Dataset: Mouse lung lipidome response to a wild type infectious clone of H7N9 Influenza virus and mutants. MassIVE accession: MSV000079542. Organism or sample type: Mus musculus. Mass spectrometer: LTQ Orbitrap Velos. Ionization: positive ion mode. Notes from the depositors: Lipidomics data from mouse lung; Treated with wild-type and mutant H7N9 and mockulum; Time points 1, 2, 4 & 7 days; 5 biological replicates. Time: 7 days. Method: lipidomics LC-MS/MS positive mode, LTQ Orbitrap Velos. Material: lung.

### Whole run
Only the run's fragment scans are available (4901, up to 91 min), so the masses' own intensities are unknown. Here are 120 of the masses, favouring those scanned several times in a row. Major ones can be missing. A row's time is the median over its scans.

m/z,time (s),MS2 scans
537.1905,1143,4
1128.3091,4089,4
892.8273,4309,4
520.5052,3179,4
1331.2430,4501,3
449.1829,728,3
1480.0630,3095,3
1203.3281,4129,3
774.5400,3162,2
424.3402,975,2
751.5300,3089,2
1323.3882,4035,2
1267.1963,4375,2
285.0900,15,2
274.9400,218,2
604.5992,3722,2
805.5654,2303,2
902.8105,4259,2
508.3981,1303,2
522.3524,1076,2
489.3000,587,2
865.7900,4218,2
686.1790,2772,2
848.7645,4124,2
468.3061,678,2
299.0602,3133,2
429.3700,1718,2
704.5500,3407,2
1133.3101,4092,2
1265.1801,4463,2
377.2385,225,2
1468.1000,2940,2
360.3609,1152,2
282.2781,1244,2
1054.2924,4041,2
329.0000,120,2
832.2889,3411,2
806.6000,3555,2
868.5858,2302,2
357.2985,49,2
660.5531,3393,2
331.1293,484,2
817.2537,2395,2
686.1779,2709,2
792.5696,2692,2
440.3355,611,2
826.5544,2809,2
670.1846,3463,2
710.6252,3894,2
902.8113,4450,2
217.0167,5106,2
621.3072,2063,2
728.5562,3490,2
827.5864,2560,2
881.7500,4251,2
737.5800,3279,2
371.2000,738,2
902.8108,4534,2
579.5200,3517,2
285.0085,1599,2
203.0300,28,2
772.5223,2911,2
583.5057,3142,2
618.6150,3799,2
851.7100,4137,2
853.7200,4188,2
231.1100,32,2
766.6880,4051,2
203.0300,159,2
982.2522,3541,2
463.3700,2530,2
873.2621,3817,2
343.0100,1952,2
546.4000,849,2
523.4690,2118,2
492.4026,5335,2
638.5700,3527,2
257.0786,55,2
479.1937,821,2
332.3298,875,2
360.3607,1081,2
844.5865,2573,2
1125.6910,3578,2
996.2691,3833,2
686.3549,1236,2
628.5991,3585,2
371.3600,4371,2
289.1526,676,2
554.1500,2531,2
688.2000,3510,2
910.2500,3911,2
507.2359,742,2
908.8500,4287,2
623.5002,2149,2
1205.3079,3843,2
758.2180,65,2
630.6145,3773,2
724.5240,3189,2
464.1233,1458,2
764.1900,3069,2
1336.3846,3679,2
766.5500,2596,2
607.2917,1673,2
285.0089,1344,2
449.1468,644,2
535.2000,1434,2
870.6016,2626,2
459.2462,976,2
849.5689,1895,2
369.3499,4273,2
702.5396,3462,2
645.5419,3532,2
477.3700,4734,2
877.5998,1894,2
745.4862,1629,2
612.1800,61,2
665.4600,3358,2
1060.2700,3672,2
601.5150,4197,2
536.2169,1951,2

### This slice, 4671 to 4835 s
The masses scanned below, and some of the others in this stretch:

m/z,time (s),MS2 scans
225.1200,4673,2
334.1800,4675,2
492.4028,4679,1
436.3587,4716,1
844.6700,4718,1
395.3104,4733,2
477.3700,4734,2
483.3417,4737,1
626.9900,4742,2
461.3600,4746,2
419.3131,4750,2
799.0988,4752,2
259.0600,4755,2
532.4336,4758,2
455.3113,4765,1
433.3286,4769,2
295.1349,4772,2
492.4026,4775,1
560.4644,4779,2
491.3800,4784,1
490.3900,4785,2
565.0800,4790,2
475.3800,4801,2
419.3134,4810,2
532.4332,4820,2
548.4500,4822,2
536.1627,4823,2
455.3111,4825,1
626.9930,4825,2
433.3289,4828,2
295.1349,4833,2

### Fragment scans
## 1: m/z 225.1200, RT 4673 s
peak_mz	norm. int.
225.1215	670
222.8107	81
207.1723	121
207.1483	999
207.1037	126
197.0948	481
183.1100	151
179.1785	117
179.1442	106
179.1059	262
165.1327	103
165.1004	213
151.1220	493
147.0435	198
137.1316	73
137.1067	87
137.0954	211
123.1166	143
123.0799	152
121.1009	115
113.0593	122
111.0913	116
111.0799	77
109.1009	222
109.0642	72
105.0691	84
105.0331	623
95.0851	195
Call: Neutral losses: C2H2O to 183.1100, C2H4O2 to 165.1004. Small ions: 113.0593 C6H9O2+, 111.0913 C6H11N2+, 111.0799 C7H11O+, 95.0851 C7H11+.

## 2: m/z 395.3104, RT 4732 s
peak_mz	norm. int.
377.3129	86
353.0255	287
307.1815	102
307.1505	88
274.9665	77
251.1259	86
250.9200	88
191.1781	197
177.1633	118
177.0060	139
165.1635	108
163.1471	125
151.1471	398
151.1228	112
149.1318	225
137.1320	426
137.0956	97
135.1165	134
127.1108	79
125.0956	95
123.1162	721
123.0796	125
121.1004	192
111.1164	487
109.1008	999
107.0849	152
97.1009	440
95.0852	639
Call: Small ions: 165.1635 C12H21+, 163.1471 C12H19+, 151.1471 C11H19+, 151.1228 C9H15N2+, 149.1318 C11H17+, 137.1320 C10H17+, 137.0956 C9H13O+, 135.1165 C10H15+, 125.0956 C8H13O+, 123.1162 C9H15+, 121.1004 C9H13+, 111.1164 C8H15+, 109.1008 C8H13+, 107.0849 C8H11+, 97.1009 C7H13+, 95.0852 C7H11+.

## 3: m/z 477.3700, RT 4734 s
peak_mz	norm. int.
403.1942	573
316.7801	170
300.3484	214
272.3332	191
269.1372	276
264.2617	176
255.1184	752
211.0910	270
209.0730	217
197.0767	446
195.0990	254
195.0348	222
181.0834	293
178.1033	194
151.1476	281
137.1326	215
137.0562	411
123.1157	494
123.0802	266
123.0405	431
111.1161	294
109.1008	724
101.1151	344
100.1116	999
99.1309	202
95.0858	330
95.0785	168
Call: Small ions: 151.1476 C11H19+, 137.1326 C10H17+, 123.1157 C9H15+, 123.0802 C8H11O+, 111.1161 C8H15+, 109.1008 C8H13+, 100.1116 C6H14N+, 95.0858 C7H11+.

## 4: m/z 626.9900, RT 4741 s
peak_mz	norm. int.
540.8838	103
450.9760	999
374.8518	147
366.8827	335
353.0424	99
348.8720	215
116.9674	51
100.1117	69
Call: Reads as inorganic or metal-containing ion.

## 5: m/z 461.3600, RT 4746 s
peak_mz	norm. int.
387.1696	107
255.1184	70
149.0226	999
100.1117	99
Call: C29H49O4+; most likely C29H48O4 as [M+H]+. No structure assigned.
Peak formulas, by exact mass:
  149.0226 = C8H5O3+
Candidates for C29H48O4 [M+H]+, with the chance of each:
  1-O-decyl 2-O-undecyl benzene-1,2-dicarboxylate, CCCCCCCCCCCOC(=O)c1ccccc1C(=O)OCCCCCCCCCC (16%)
  2-henicosoxycarbonylbenzoic acid, CCCCCCCCCCCCCCCCCCCCCOC(=O)c1ccccc1C(=O)O (10%)
  2-O-heptan-2-yl 1-O-tetradecyl benzene-1,2-dicarboxylate, CCCCCCCCCCCCCCOC(=O)c1ccccc1C(=O)OC(C)CCCCC (3%)
  none of these (71%)

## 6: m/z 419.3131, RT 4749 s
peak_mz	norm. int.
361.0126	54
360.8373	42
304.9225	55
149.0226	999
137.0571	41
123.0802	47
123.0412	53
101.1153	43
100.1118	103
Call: Tentative composition C26H43O4+. Likely class: Benzene and substituted derivatives. This scan alone may not settle the call.
Peak formulas, by exact mass:
  149.0226 = C8H5O3+
  123.0802 = C8H11O+
Candidates for C26H42O4 [M+H]+, with the chance of each:
  Diisononyl phthalate, CC(C)CCCCCCOC(=O)c1ccccc1C(=O)OCCCCCCC(C)C (6%)
  Octyl decyl phthalate, CCCCCCCCCCOC(=O)c1ccccc1C(=O)OCCCCCCCC (3%)
  Dinonyl phthalate, CCCCCCCCCOC(=O)c1ccccc1C(=O)OCCCCCCCCC (3%)
  1-O-dodecyl 2-O-(4-methylpentyl) benzene-1,2-dicarboxylate, CCCCCCCCCCCCOC(=O)c1ccccc1C(=O)OCCCC(C)C (3%)
  none of these (85%)

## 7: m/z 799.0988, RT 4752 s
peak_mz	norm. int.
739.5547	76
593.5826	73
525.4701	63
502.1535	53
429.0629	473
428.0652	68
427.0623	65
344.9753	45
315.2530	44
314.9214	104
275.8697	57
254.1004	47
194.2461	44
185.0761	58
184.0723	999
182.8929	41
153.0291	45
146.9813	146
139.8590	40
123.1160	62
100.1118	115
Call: Small ions: 123.1160 C9H15+, 100.1118 C6H14N+.

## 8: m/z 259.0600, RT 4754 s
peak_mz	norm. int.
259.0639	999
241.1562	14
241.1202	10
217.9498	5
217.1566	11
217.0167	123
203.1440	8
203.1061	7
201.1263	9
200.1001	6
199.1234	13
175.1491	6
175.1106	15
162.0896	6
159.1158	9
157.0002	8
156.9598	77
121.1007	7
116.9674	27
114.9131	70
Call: Not annotated.

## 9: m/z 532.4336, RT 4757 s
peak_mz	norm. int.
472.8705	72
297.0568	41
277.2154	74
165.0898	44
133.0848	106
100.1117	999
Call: Tentative composition C33H58NO4+. This scan alone may not settle the call.
Peak formulas, by exact mass:
  277.2154 = C18H29O2+
  165.0898 = C10H13O2+
  100.1117 = C6H14N+

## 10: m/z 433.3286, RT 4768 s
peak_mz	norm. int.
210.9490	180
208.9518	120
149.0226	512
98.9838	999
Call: Tentative composition C27H45O4+. Some main peaks are unassigned, so the spectrum may be mixed.

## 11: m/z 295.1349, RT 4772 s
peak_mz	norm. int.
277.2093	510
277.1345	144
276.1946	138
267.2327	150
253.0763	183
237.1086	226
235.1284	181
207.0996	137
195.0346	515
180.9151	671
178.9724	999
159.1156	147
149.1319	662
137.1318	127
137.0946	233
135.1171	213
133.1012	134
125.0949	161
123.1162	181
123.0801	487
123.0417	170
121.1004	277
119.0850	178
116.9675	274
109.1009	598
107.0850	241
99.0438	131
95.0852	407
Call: Small ions: 159.1156 C12H15+, 149.1319 C11H17+, 137.1318 C10H17+, 133.1012 C10H13+, 123.1162 C9H15+, 123.0801 C8H11O+, 121.1004 C9H13+, 119.0850 C9H11+, 109.1009 C8H13+, 107.0850 C8H11+, 99.0438 C5H7O2+, 95.0852 C7H11+.

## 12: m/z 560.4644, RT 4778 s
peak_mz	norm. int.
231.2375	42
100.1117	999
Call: Tentative composition C35H62NO4+.
Peak formulas, by exact mass:
  100.1117 = C6H14N+

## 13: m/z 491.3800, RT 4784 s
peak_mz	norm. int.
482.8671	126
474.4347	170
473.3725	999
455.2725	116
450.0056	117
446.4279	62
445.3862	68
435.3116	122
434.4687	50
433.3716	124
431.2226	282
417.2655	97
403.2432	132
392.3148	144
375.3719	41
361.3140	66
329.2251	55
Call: Formula candidates: C29H51N2O4+ 0.55. The first would be C29H50N2O4 as [M+H]+. Assuming C29H51N2O4+: peaks explained: 473.3725 C29H49N2O3+, 392.3148 C24H42NO3+, 375.3719 C25H47N2+.

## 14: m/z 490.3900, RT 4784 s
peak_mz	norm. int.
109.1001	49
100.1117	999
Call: Formula candidates: C27H56NO4S+ 0.45. Small ions: 100.1117 C6H14N+.

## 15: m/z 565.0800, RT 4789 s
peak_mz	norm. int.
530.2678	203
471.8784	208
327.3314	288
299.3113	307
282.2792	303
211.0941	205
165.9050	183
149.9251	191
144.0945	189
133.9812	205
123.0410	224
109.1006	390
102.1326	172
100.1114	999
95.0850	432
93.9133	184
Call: Tentative composition C16H27N2O16P2+. This scan alone may not settle the call.

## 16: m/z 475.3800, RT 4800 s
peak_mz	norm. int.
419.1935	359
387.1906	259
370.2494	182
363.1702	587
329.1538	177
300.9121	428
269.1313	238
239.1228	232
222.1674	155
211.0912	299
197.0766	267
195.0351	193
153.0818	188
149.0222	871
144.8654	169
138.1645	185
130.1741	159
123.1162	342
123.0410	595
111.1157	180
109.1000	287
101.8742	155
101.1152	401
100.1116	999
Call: Small ions: 123.1162 C9H15+, 109.1000 C8H13+, 100.1116 C6H14N+.

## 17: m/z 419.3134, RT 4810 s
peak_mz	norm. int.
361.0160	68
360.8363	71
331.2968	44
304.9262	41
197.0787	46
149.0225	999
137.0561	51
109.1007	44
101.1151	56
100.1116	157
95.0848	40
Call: Tentative composition C26H43O4+. This scan alone may not settle the call.
Peak formulas, by exact mass:
  331.2968 = C23H39O+ (loss of C3H4O3)
  149.0225 = C8H5O3+
  109.1007 = C8H13+
  95.0848 = C7H11+

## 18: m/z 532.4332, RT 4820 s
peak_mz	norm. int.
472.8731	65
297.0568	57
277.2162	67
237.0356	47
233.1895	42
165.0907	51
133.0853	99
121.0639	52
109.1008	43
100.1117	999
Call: Tentative composition C33H58NO4+. This scan alone may not settle the call.
Peak formulas, by exact mass:
  277.2162 = C18H29O2+
  233.1895 = C16H25O+
  165.0907 = C10H13O2+
  121.0639 = C8H9O+
  109.1008 = C8H13+
  100.1117 = C6H14N+

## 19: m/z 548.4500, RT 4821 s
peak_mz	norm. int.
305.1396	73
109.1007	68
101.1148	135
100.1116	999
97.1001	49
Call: Formula candidates: C30H62NO7+ 0.52. Assuming C30H62NO7+: peaks explained: 109.1007 C8H13+, 97.1001 C7H13+.

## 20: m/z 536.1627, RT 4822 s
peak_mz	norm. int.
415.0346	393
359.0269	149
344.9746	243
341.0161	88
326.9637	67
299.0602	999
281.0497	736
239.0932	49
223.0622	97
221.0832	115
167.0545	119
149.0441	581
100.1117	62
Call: Small ions: 149.0441 C5H9O5+, 100.1117 C6H14N+.

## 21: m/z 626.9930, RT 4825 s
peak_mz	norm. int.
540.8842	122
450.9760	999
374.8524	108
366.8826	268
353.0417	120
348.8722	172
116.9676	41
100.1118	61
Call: Reads as inorganic or metal-containing ion.

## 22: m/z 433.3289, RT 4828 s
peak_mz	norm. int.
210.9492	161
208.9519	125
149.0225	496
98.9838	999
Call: Tentative composition C27H45O4+. Some main peaks are unassigned, so the spectrum may be mixed.

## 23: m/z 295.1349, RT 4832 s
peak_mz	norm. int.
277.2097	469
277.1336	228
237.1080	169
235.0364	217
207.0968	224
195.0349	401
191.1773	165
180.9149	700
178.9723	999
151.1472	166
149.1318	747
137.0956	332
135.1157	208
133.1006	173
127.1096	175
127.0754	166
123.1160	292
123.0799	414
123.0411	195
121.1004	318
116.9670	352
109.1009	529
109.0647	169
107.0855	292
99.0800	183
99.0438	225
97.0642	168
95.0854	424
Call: Small ions: 151.1472 C11H19+, 149.1318 C11H17+, 137.0956 C9H13O+, 135.1157 C10H15+, 133.1006 C10H13+, 127.0754 C7H11O2+, 123.1160 C9H15+, 123.0799 C8H11O+, 121.1004 C9H13+, 109.1009 C8H13+, 109.0647 C7H9O+, 107.0855 C8H11+, 99.0800 C6H11O+, 99.0438 C5H7O2+, 97.0642 C6H9O+, 95.0854 C7H11+.

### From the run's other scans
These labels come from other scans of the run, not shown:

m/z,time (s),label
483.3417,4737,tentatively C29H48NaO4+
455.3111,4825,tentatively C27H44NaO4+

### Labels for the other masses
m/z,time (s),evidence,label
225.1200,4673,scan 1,not assigned
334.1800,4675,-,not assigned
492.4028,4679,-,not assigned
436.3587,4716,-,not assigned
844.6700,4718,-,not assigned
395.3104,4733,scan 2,not assigned
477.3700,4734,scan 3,not assigned
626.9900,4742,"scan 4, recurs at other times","probably an inorganic or metal-containing ion (perhaps background, or a peak's tail)"
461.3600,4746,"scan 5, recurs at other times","probably C29H48O4 [M+H]+ (perhaps background, or a peak's tail)"
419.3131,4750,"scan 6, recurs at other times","tentatively C26H43O4+ (perhaps background, or a peak's tail)"
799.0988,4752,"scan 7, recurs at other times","not assigned (perhaps background, or a peak's tail)"
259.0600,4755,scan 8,not assigned
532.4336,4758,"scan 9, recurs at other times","tentatively C33H58NO4+ (perhaps background, or a peak's tail)"
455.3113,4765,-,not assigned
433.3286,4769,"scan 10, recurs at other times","tentatively C27H45O4+ (the spectrum may be mixed) (perhaps background, or a peak's tail)"
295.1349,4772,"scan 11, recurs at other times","not assigned (perhaps background, or a peak's tail)"
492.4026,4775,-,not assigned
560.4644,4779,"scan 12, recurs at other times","tentatively C35H62NO4+ (perhaps background, or a peak's tail)"
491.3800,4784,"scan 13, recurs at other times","not assigned (perhaps background, or a peak's tail)"
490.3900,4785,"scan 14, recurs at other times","not assigned (perhaps background, or a peak's tail)"
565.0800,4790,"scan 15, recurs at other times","tentatively C16H27N2O16P2+ (perhaps background, or a peak's tail)"
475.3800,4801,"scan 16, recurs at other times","not assigned (perhaps background, or a peak's tail)"
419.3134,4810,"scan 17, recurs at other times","tentatively C26H43O4+ (perhaps background, or a peak's tail)"
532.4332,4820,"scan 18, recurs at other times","tentatively C33H58NO4+ (perhaps background, or a peak's tail)"
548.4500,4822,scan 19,not assigned
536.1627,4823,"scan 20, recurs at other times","not assigned (perhaps background, or a peak's tail)"
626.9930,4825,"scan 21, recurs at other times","probably an inorganic or metal-containing ion (perhaps background, or a peak's tail)"
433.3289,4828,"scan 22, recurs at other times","tentatively C27H45O4+ (the spectrum may be mixed) (perhaps background, or a peak's tail)"
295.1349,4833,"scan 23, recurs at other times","not assigned (perhaps background, or a peak's tail)"